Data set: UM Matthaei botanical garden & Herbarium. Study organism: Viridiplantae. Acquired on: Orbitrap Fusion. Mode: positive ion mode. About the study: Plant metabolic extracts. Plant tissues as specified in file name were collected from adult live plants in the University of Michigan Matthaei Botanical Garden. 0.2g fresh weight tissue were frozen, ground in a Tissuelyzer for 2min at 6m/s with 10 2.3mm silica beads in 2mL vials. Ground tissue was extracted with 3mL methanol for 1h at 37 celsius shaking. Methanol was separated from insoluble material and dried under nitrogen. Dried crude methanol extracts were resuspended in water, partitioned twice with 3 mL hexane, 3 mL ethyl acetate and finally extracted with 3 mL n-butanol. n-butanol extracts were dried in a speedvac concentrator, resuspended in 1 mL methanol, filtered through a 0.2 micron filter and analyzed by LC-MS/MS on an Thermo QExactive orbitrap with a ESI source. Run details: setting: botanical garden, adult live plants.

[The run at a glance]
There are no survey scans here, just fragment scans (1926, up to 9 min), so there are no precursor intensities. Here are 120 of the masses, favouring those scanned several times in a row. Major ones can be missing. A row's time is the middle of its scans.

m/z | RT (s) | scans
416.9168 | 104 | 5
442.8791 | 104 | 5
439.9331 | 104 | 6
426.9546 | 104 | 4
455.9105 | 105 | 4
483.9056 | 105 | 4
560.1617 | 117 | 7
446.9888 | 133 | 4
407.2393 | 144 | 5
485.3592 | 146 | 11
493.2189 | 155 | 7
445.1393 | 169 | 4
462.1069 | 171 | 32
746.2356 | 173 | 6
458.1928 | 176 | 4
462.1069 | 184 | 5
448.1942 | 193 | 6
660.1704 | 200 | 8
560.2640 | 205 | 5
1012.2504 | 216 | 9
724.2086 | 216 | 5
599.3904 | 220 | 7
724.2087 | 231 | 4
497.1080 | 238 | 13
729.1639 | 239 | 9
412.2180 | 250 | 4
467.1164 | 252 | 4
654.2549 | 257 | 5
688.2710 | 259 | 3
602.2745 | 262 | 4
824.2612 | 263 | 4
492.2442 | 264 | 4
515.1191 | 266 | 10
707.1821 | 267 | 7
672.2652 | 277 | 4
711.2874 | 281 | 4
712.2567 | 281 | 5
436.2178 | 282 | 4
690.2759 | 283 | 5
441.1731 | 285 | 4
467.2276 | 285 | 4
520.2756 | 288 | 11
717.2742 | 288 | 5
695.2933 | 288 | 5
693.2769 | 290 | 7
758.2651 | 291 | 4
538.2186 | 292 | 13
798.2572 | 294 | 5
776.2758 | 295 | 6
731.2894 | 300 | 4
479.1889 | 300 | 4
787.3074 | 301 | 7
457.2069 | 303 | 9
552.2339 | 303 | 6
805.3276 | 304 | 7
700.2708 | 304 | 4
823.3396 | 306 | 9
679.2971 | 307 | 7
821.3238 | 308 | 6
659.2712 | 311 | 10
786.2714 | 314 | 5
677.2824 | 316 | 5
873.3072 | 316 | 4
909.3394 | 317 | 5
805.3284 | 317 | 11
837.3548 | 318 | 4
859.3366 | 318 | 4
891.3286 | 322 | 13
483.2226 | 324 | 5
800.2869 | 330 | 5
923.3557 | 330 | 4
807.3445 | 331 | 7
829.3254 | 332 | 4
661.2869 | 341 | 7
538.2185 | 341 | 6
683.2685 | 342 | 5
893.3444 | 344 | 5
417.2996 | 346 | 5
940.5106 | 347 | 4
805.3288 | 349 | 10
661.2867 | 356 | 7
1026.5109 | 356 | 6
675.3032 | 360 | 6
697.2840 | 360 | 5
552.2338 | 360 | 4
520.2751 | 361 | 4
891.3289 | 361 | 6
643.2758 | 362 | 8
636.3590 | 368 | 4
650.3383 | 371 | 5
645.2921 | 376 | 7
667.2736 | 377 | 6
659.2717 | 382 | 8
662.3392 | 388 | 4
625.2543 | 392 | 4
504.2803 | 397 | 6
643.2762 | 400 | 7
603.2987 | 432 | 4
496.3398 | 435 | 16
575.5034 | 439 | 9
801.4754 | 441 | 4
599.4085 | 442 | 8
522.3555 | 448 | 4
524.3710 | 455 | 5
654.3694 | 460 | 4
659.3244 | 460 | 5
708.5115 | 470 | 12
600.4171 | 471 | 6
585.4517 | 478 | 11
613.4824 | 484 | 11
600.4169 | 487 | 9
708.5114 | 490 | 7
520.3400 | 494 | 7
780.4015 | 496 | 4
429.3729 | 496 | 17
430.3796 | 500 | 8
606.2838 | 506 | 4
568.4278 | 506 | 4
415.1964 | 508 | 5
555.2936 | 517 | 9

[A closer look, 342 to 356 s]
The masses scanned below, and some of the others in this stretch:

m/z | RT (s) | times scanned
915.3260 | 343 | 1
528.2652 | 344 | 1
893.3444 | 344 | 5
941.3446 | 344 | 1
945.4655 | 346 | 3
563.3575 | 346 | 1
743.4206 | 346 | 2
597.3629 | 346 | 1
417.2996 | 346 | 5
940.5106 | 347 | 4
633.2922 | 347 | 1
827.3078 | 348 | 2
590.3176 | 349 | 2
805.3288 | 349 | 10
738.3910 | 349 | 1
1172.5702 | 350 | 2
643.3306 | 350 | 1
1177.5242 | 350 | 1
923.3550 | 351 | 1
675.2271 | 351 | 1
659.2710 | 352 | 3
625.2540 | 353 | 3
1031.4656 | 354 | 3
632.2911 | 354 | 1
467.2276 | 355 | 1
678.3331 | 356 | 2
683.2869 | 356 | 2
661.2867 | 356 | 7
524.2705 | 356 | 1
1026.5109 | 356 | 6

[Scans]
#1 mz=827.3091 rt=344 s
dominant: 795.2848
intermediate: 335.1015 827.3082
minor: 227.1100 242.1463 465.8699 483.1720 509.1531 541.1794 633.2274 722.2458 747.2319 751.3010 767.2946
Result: Tentatively Ep-PxB-5, C=CC1=C(C)C(=Cc2[nH]c(C3c4[nH]c(Cc5[nH]c(C=O)c(C)c5CCOC5OC(CO)C(O)C(O)C5O)c(C)c4C(=O)C3C(=O)OC)c(CCC(=O)O)c2C)NC1=O or a related isomer (C41H48N4O13, [M+Na]+). Confidence 0.69. Likely class: Tetrapyrroles and derivatives. Another ion of the same compound would help confirm this.
Peak assignments: 335.1015 = C17H16N2NaO4+; 767.2946 = C41H43N4O11+; 795.2848 = C40H44N4NaO12+ loss of CH4O; 827.3082 = C41H48N4NaO13+ precursor

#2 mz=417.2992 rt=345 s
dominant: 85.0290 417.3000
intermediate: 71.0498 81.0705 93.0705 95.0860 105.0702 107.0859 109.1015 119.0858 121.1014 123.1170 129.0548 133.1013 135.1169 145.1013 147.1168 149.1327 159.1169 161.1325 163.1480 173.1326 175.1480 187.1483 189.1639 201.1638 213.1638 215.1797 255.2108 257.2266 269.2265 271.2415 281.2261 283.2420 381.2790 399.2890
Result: Composition C26H41O4+; not identified further. Confidence 0.99.
Peak assignments: 71.0498 = C4H7O+; 81.0705 = C6H9+; 85.0290 = C4H5O2+; 93.0705 = C7H9+; 95.0860 = C7H11+; 105.0702 = C8H9+; 107.0859 = C8H11+; 109.1015 = C8H13+; 119.0858 = C9H11+; 121.1014 = C9H13+; 123.1170 = C9H15+; 129.0548 = C6H9O3+; 133.1013 = C10H13+; 135.1169 = C10H15+; 145.1013 = C11H13+; 147.1168 = C11H15+; 149.1327 = C11H17+; 159.1169 = C12H15+; 161.1325 = C12H17+; 163.1480 = C12H19+; 173.1326 = C13H17+; 175.1480 = C13H19+; 187.1483 = C14H19+; 189.1639 = C14H21+; 201.1638 = C15H21+; 213.1638 = C16H21+; 215.1797 = C16H23+; 255.2108 = C19H27+; 257.2266 = C19H29+; 269.2265 = C20H29+; 271.2415 = C20H31+; 281.2261 = C21H29+; 283.2420 = C21H31+; 381.2790 = C26H37O2+ loss of 2 H2O; 399.2890 = C26H39O3+ loss of H2O; 417.3000 = C26H41O4+ precursor

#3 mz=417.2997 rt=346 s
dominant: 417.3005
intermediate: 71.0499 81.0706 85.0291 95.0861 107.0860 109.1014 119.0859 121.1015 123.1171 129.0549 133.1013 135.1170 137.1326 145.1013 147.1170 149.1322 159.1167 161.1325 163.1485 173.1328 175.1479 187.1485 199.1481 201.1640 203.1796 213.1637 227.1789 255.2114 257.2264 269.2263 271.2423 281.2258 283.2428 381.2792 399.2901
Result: Composition C26H41O4+; not identified further. Confidence 0.99.
Peak assignments: 71.0499 = C4H7O+; 81.0706 = C6H9+; 85.0291 = C4H5O2+; 95.0861 = C7H11+; 107.0860 = C8H11+; 109.1014 = C8H13+; 119.0859 = C9H11+; 121.1015 = C9H13+; 123.1171 = C9H15+; 129.0549 = C6H9O3+; 133.1013 = C10H13+; 135.1170 = C10H15+; 137.1326 = C10H17+; 145.1013 = C11H13+; 147.1170 = C11H15+; 149.1322 = C11H17+; 159.1167 = C12H15+; 161.1325 = C12H17+; 163.1485 = C12H19+; 173.1328 = C13H17+; 175.1479 = C13H19+; 187.1485 = C14H19+; 199.1481 = C15H19+; 201.1640 = C15H21+; 203.1796 = C15H23+; 213.1637 = C16H21+; 227.1789 = C17H23+; 255.2114 = C19H27+; 257.2264 = C19H29+; 269.2263 = C20H29+; 271.2423 = C20H31+; 281.2258 = C21H29+; 283.2428 = C21H31+; 381.2792 = C26H37O2+ loss of 2 H2O; 399.2901 = C26H39O3+ loss of H2O; 417.3005 = C26H41O4+ precursor

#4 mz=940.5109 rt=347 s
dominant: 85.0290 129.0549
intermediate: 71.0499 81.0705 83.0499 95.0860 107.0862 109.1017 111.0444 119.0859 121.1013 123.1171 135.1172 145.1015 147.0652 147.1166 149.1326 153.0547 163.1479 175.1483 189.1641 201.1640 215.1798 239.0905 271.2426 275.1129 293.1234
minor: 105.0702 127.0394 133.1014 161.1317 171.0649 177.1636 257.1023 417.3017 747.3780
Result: [M+NH4]+ of C44H74O20: Hexsose-deoxyHexose + Hexsose-deoxyHexose + C20H32, C=CC(C)(CCC=C(C)CCC=C(C)CCC=C(C)COC1OC(COC2OC(C)C(O)C(O)C2O)C(O)C(O)C1O)OC1OC(CO)C(OC2OC(C)C(O)C(O)C2O)C(O)C1O, or an isomer much like it. Confidence 0.96. Likely class: Prenol lipids.
Peak assignments: 71.0499 = C4H7O+; 81.0705 = C6H9+; 83.0499 = C5H7O+; 85.0290 = C4H5O2+; 95.0860 = C7H11+; 105.0702 = C8H9+; 107.0862 = C8H11+; 109.1017 = C8H13+; 111.0444 = C6H7O2+; 119.0859 = C9H11+; 121.1013 = C9H13+; 123.1171 = C9H15+; 127.0394 = C6H7O3+; 129.0549 = C6H9O3+; 133.1014 = C10H13+; 135.1172 = C10H15+; 145.1015 = C11H13+; 147.0652 = C6H11O4+; 147.1166 = C11H15+; 149.1326 = C11H17+; 153.0547 = C8H9O3+; 163.1479 = C12H19+; 171.0649 = C8H11O4+; 175.1483 = C13H19+; 177.1636 = C13H21+; 189.1641 = C14H21+; 201.1640 = C15H21+; 215.1798 = C16H23+; 257.1023 = C12H17O6+; 271.2426 = C20H31+; 275.1129 = C12H19O7+; 293.1234 = C12H21O8+; 417.3017 = C26H41O4+

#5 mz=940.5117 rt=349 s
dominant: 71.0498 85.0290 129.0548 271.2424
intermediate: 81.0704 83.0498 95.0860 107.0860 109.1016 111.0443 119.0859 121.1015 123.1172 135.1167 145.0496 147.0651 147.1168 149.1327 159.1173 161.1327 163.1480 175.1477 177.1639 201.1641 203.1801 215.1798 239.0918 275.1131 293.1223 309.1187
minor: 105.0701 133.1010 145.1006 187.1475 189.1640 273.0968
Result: [M+NH4]+ of C44H74O20: Hexsose-deoxyHexose + Hexsose-deoxyHexose + C20H32, C=CC(C)(CCC=C(C)CCC=C(C)CCC=C(C)COC1OC(COC2OC(C)C(O)C(O)C2O)C(O)C(O)C1O)OC1OC(CO)C(OC2OC(C)C(O)C(O)C2O)C(O)C1O, or an isomer much like it. Confidence 0.96. Likely class: Prenol lipids.
Peak assignments: 71.0498 = C4H7O+; 81.0704 = C6H9+; 83.0498 = C5H7O+; 85.0290 = C4H5O2+; 95.0860 = C7H11+; 105.0701 = C8H9+; 107.0860 = C8H11+; 109.1016 = C8H13+; 111.0443 = C6H7O2+; 119.0859 = C9H11+; 121.1015 = C9H13+; 123.1172 = C9H15+; 129.0548 = C6H9O3+; 133.1010 = C10H13+; 135.1167 = C10H15+; 145.0496 = C6H9O4+; 145.1006 = C11H13+; 147.0651 = C6H11O4+; 147.1168 = C11H15+; 149.1327 = C11H17+; 159.1173 = C12H15+; 161.1327 = C12H17+; 163.1480 = C12H19+; 175.1477 = C13H19+; 177.1639 = C13H21+; 187.1475 = C14H19+; 189.1640 = C14H21+; 201.1641 = C15H21+; 203.1801 = C15H23+; 215.1798 = C16H23+; 239.0918 = C12H15O5+; 271.2424 = C20H31+; 273.0968 = C12H17O7+; 275.1131 = C12H19O7+; 309.1187 = C12H21O9+

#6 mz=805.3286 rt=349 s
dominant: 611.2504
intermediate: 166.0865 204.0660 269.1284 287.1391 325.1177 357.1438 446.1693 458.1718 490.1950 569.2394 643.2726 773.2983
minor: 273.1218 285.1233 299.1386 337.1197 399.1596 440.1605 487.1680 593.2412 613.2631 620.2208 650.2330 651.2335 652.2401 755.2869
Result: Appears at about the same time as scan 1, and the two masses fit one molecule, C41H48N4O13, as [M+Na]+ there and [M+H]+ here. Level 3: C41H48N4O13 | [M+H]+ | Ep-PxB-5 or isomer | C1(CO)OC(OCCc2c(Cc3[nH]c4c(c3C)C(=O)C(C(=O)OC)C4c3[nH]c(C=C4NC(=O)C(C=C)=C4C)c(C)c3CCC(=O)O)[nH]c(C=O)c2C)C(O)C(O)C1O.
Peak assignments: 166.0865 = C9H12NO2+; 204.0660 = C11H10NO3+; 269.1284 = C16H17N2O2+; 287.1391 = C16H19N2O3+; 299.1386 = C17H19N2O3+; 325.1177 = C18H17N2O4+; 399.1596 = C26H23O4+; 440.1605 = C26H22N3O4+; 446.1693 = C22H26N2O8+•; 458.1718 = C26H24N3O5+; 487.1680 = C19H27N4O11+; 490.1950 = C24H30N2O9+•; 593.2412 = C34H33N4O6+; 643.2726 = C32H41N3O11+•

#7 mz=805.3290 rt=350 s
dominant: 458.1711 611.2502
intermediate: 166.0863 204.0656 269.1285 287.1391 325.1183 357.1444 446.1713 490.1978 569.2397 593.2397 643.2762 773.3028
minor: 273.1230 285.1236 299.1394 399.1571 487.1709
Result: Elutes with scan 1, and the two masses fit one molecule, C41H48N4O13, as [M+Na]+ there and [M+H]+ here. Ep-PxB-5, C41H48N4O13, [M+H]+, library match (level 2). SMILES C(=O)(OC)C1C(=O)c2c([nH]c(Cc3[nH]c(C=O)c(C)c3CCOC3OC(CO)C(O)C(O)C3O)c2C)C1c1[nH]c(C=C2NC(=O)C(C=C)=C2C)c(C)c1CCC(=O)O A positional isomer or stereoisomer could give the same spectrum.
Peak assignments: 166.0863 = C9H12NO2+; 204.0656 = C11H10NO3+; 269.1285 = C16H17N2O2+; 273.1230 = C15H17N2O3+; 287.1391 = C16H19N2O3+; 299.1394 = C17H19N2O3+; 325.1183 = C18H17N2O4+; 357.1444 = C19H21N2O5+; 446.1713 = C25H24N3O5+; 458.1711 = C26H24N3O5+; 487.1709 = C24H27N2O9+; 490.1978 = C27H28N3O6+; 773.3028 = C40H45N4O12+ loss of CH4O

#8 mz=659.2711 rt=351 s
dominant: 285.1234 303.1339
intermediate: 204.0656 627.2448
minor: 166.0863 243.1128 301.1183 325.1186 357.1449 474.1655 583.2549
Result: Likely formula C35H38N4O9 ([M+H]+, ion C35H39N4O9+). Confidence 0.91. Likely class: Tetrapyrroles and derivatives.
Peak assignments: 166.0863 = C9H12NO2+; 204.0656 = C11H10NO3+; 243.1128 = C14H15N2O2+; 285.1234 = C16H17N2O3+; 301.1183 = C16H17N2O4+; 303.1339 = C16H19N2O4+; 325.1186 = C18H17N2O4+; 357.1449 = C19H21N2O5+; 474.1655 = C26H24N3O6+; 583.2549 = C33H35N4O6+ loss of C2H4O3; 627.2448 = C34H35N4O8+ loss of CH4O
Chance of each structure for C35H38N4O9 [M+H]+: COC(=O)C1C(=O)c2c([nH]c(Cc3[nH]c(C=O)c(C)c3CCO)c2C)C1c1[nH]c(C=C2NC(=O)C(C3CO3)=C2C)c(C)c1CCC(=O)O (in silico), p=0.20; something else, p=0.80

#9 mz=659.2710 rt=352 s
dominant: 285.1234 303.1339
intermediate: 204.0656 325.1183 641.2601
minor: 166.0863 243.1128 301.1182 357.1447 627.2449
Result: Likely formula C35H38N4O9 ([M+H]+, ion C35H39N4O9+). Confidence 0.91. Likely class: Tetrapyrroles and derivatives.
Peak assignments: 166.0863 = C9H12NO2+; 204.0656 = C11H10NO3+; 243.1128 = C14H15N2O2+; 285.1234 = C16H17N2O3+; 301.1182 = C16H17N2O4+; 303.1339 = C16H19N2O4+; 325.1183 = C18H17N2O4+; 357.1447 = C19H21N2O5+; 627.2449 = C34H35N4O8+ loss of CH4O; 641.2601 = C35H37N4O8+ loss of H2O
Chance of each structure for C35H38N4O9 [M+H]+: COC(=O)C1C(=O)c2c([nH]c(Cc3[nH]c(C=O)c(C)c3CCO)c2C)C1c1[nH]c(C=C2NC(=O)C(C3CO3)=C2C)c(C)c1CCC(=O)O (in silico), p=0.20; something else, p=0.80

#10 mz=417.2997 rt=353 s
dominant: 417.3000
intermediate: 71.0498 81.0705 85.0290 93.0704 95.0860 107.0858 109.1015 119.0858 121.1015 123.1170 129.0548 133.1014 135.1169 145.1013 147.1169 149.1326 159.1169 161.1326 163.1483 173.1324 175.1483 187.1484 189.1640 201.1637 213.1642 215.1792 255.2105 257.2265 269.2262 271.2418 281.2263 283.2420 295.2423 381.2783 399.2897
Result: Composition C26H41O4+; not identified further. Confidence 0.99.
Peak assignments: 71.0498 = C4H7O+; 81.0705 = C6H9+; 85.0290 = C4H5O2+; 93.0704 = C7H9+; 95.0860 = C7H11+; 107.0858 = C8H11+; 109.1015 = C8H13+; 119.0858 = C9H11+; 121.1015 = C9H13+; 123.1170 = C9H15+; 129.0548 = C6H9O3+; 133.1014 = C10H13+; 135.1169 = C10H15+; 145.1013 = C11H13+; 147.1169 = C11H15+; 149.1326 = C11H17+; 159.1169 = C12H15+; 161.1326 = C12H17+; 163.1483 = C12H19+; 173.1324 = C13H17+; 175.1483 = C13H19+; 187.1484 = C14H19+; 189.1640 = C14H21+; 201.1637 = C15H21+; 213.1642 = C16H21+; 215.1792 = C16H23+; 255.2105 = C19H27+; 257.2265 = C19H29+; 269.2262 = C20H29+; 271.2418 = C20H31+; 281.2263 = C21H29+; 283.2420 = C21H31+; 295.2423 = C22H31+; 381.2783 = C26H37O2+ loss of 2 H2O; 399.2897 = C26H39O3+ loss of H2O; 417.3000 = C26H41O4+ precursor

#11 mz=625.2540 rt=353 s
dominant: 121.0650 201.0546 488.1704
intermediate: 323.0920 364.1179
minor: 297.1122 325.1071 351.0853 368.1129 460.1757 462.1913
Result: Likely formula C36H36N2O8 ([M+H]+, ion C36H37N2O8+). Confidence 0.99.
Peak assignments: 121.0650 = C8H9O+; 201.0546 = C12H9O3+; 297.1122 = C18H17O4+; 323.0920 = C19H15O5+; 325.1071 = C19H17O5+; 364.1179 = C21H18NO5+; 368.1129 = C20H18NO6+; 460.1757 = C27H26NO6+; 462.1913 = C27H28NO6+; 488.1704 = C28H26NO7+
Chance of each structure for C36H36N2O8 [M+H]+: Cannabisin D, COc1cc(C2c3cc(O)c(OC)cc3C=C(C(=O)NCCc3ccc(O)cc3)C2C(=O)NCCc2ccc(O)cc2)ccc1O, p=0.10; Grossamide or its isomer, COc1cc(C2Oc3c(OC)cc(C=CC(=O)NCCc4ccc(O)cc4)cc3C2C(=O)NCCc2ccc(O)cc2)ccc1O, p=0.09; Heliotropamide, COc1cc(C=C2C(=O)N(CCc3ccc(O)cc3)C(c3ccc(O)c(OC)c3)C2C(=O)NCCc2ccc(O)cc2)ccc1O, p=0.05; COc1cc(C=C(C(=O)NCCc2ccc(O)cc2)C(=Cc2ccc(O)c(OC)c2)C(=O)NCCc2ccc(O)cc2)ccc1O, p=0.05; COc1cc(C2c3cc(O)c(OC)cc3C(=CC(=O)NCCc3ccc(O)cc3)C2C(=O)NCCc2ccc(O)cc2)ccc1O, p=0.05; something else, p=0.66

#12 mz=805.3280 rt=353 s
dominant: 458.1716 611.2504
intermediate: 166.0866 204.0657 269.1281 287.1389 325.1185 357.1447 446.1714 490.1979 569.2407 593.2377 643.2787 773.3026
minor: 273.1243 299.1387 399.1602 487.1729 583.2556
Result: Appears at about the same time as scan 1, and the two masses fit one molecule, C41H48N4O13, as [M+Na]+ there and [M+H]+ here. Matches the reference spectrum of Ep-PxB-5. Formula C41H48N4O13, ion [M+H]+, structure C=CC1=C(C)C(=Cc2[nH]c(C3c4[nH]c(Cc5[nH]c(C=O)c(C)c5CCOC5OC(CO)C(O)C(O)C5O)c(C)c4C(=O)C3C(=O)OC)c(CCC(=O)O)c2C)NC1=O. Regioisomers cannot be ruled out by MS2.
Peak assignments: 166.0866 = C9H12NO2+; 204.0657 = C11H10NO3+; 269.1281 = C16H17N2O2+; 273.1243 = C15H17N2O3+; 287.1389 = C16H19N2O3+; 299.1387 = C17H19N2O3+; 325.1185 = C18H17N2O4+; 357.1447 = C19H21N2O5+; 446.1714 = C25H24N3O5+; 458.1716 = C26H24N3O5+; 487.1729 = C24H27N2O9+; 490.1979 = C27H28N3O6+; 773.3026 = C40H45N4O12+ loss of CH4O

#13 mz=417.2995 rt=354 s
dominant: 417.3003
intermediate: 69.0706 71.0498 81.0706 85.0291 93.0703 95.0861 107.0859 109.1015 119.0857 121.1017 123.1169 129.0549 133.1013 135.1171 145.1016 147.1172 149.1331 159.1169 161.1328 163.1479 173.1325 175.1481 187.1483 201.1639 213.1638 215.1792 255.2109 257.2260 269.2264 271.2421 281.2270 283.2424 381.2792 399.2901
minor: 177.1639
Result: Composition C26H41O4+; not identified further. Confidence 0.99.
Peak assignments: 69.0706 = C5H9+; 71.0498 = C4H7O+; 81.0706 = C6H9+; 85.0291 = C4H5O2+; 93.0703 = C7H9+; 95.0861 = C7H11+; 107.0859 = C8H11+; 109.1015 = C8H13+; 119.0857 = C9H11+; 121.1017 = C9H13+; 123.1169 = C9H15+; 129.0549 = C6H9O3+; 133.1013 = C10H13+; 135.1171 = C10H15+; 145.1016 = C11H13+; 147.1172 = C11H15+; 149.1331 = C11H17+; 159.1169 = C12H15+; 161.1328 = C12H17+; 163.1479 = C12H19+; 173.1325 = C13H17+; 175.1481 = C13H19+; 177.1639 = C13H21+; 187.1483 = C14H19+; 201.1639 = C15H21+; 213.1638 = C16H21+; 215.1792 = C16H23+; 255.2109 = C19H27+; 257.2260 = C19H29+; 269.2264 = C20H29+; 271.2421 = C20H31+; 281.2270 = C21H29+; 283.2424 = C21H31+; 381.2792 = C26H37O2+ loss of 2 H2O; 399.2901 = C26H39O3+ loss of H2O; 417.3003 = C26H41O4+ precursor

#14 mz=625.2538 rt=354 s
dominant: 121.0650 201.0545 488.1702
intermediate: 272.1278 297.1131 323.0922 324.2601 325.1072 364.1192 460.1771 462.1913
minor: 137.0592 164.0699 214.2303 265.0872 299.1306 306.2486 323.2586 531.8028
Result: Likely formula C36H36N2O8 ([M+H]+, ion C36H37N2O8+). Confidence 0.97.
Peak assignments: 121.0650 = C8H9O+; 137.0592 = C8H9O2+; 164.0699 = C9H10NO2+; 201.0545 = C12H9O3+; 265.0872 = C17H13O3+; 272.1278 = C16H18NO3+; 297.1131 = C18H17O4+; 323.0922 = C19H15O5+; 325.1072 = C19H17O5+; 364.1192 = C21H18NO5+; 460.1771 = C27H26NO6+; 462.1913 = C27H28NO6+; 488.1702 = C28H26NO7+
Chance of each structure for C36H36N2O8 [M+H]+: Cannabisin D, COc1cc(C2c3cc(O)c(OC)cc3C=C(C(=O)NCCc3ccc(O)cc3)C2C(=O)NCCc2ccc(O)cc2)ccc1O, p=0.10; Grossamide or its isomer, COc1cc(C2Oc3c(OC)cc(C=CC(=O)NCCc4ccc(O)cc4)cc3C2C(=O)NCCc2ccc(O)cc2)ccc1O, p=0.09; Heliotropamide, COc1cc(C=C2C(=O)N(CCc3ccc(O)cc3)C(c3ccc(O)c(OC)c3)C2C(=O)NCCc2ccc(O)cc2)ccc1O, p=0.05; COc1cc(C=C(C(=O)NCCc2ccc(O)cc2)C(=Cc2ccc(O)c(OC)c2)C(=O)NCCc2ccc(O)cc2)ccc1O, p=0.05; COc1cc(C2c3cc(O)c(OC)cc3C(=CC(=O)NCCc3ccc(O)cc3)C2C(=O)NCCc2ccc(O)cc2)ccc1O, p=0.05; something else, p=0.66

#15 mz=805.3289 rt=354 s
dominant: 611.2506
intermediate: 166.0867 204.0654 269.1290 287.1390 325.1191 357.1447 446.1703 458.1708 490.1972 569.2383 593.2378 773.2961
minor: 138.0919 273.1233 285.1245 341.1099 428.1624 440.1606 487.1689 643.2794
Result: Appears at about the same time as scan 1, and the two masses fit one molecule, C41H48N4O13, as [M+Na]+ there and [M+H]+ here. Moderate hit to Ep-PxB-5, C=CC1=C(C)C(=Cc2[nH]c(C3c4[nH]c(Cc5[nH]c(C=O)c(C)c5CCOC5OC(CO)C(O)C(O)C5O)c(C)c4C(=O)C3C(=O)OC)c(CCC(=O)O)c2C)NC1=O; C41H48N4O13 as [M+H]+. The formula is firmer than the structure.
Peak assignments: 138.0919 = C8H12NO+; 166.0867 = C9H12NO2+; 204.0654 = C11H10NO3+; 269.1290 = C16H17N2O2+; 273.1233 = C15H17N2O3+; 287.1390 = C16H19N2O3+; 325.1191 = C18H17N2O4+; 357.1447 = C19H21N2O5+; 440.1606 = C26H22N3O4+; 446.1703 = C25H24N3O5+; 458.1708 = C26H24N3O5+; 487.1689 = C19H27N4O11+; 490.1972 = C27H28N3O6+; 569.2383 = C31H37O10+

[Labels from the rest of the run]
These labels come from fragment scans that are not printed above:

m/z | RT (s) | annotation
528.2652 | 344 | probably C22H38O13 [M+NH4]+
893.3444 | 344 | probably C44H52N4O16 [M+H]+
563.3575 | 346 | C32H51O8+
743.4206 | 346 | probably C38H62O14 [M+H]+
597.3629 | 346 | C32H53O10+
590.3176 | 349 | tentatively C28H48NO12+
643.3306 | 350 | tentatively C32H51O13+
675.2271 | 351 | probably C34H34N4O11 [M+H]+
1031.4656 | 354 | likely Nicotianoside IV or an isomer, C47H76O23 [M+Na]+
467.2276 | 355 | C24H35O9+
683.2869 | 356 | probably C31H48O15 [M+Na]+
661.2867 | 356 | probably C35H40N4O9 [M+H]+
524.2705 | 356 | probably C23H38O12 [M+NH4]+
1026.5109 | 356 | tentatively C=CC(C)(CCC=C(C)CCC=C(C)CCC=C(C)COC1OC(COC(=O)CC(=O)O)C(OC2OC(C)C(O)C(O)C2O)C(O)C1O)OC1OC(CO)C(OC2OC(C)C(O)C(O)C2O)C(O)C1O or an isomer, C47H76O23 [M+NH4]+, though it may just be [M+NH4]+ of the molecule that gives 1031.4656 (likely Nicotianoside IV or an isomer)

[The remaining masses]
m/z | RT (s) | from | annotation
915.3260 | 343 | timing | probably [M+Na]+ of the molecule that gives 893.3444 (C44H52N4O16)
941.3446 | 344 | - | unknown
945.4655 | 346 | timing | probably [M+Na]+ of the molecule that gives 940.5106 (C44H74O20)
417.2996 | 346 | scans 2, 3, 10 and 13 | C26H41O4+
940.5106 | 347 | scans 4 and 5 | Hexsose-deoxyHexose + Hexsose-deoxyHexose + C20H32 or an isomer, C44H74O20 [M+NH4]+
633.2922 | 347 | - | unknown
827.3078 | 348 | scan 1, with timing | probably [M+Na]+ of the molecule that gives 805.3288 (putatively Ep-PxB-5 or an isomer)
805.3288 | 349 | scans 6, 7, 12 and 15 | putatively Ep-PxB-5 or an isomer, C41H48N4O13 [M+H]+
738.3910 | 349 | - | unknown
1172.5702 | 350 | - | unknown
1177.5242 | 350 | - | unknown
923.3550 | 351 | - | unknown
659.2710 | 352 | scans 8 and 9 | probably C35H38N4O9 [M+H]+
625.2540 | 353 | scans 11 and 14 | probably C36H36N2O8 [M+H]+
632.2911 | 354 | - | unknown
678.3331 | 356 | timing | probably [M+NH4]+ of the molecule that gives 683.2869 (C31H48O15)

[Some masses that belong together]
- At 344 s, 2 masses probably come from one molecule, C44H52N4O16: 893.3444 [M+H]+ and 915.3260 [M+Na]+.
- At 347 s, 2 masses probably come from one molecule, Hexsose-deoxyHexose + Hexsose-deoxyHexose + C20H32 or an isomer (C44H74O20): 940.5106 [M+NH4]+ and 945.4655 [M+Na]+.
- At 349 s, 2 masses probably come from one molecule, putatively Ep-PxB-5 or an isomer (C41H48N4O13): 805.3288 [M+H]+ and 827.3078 [M+Na]+.
- At 356 s, 2 masses probably come from one molecule, C31H48O15: 683.2869 [M+Na]+ and 678.3331 [M+NH4]+.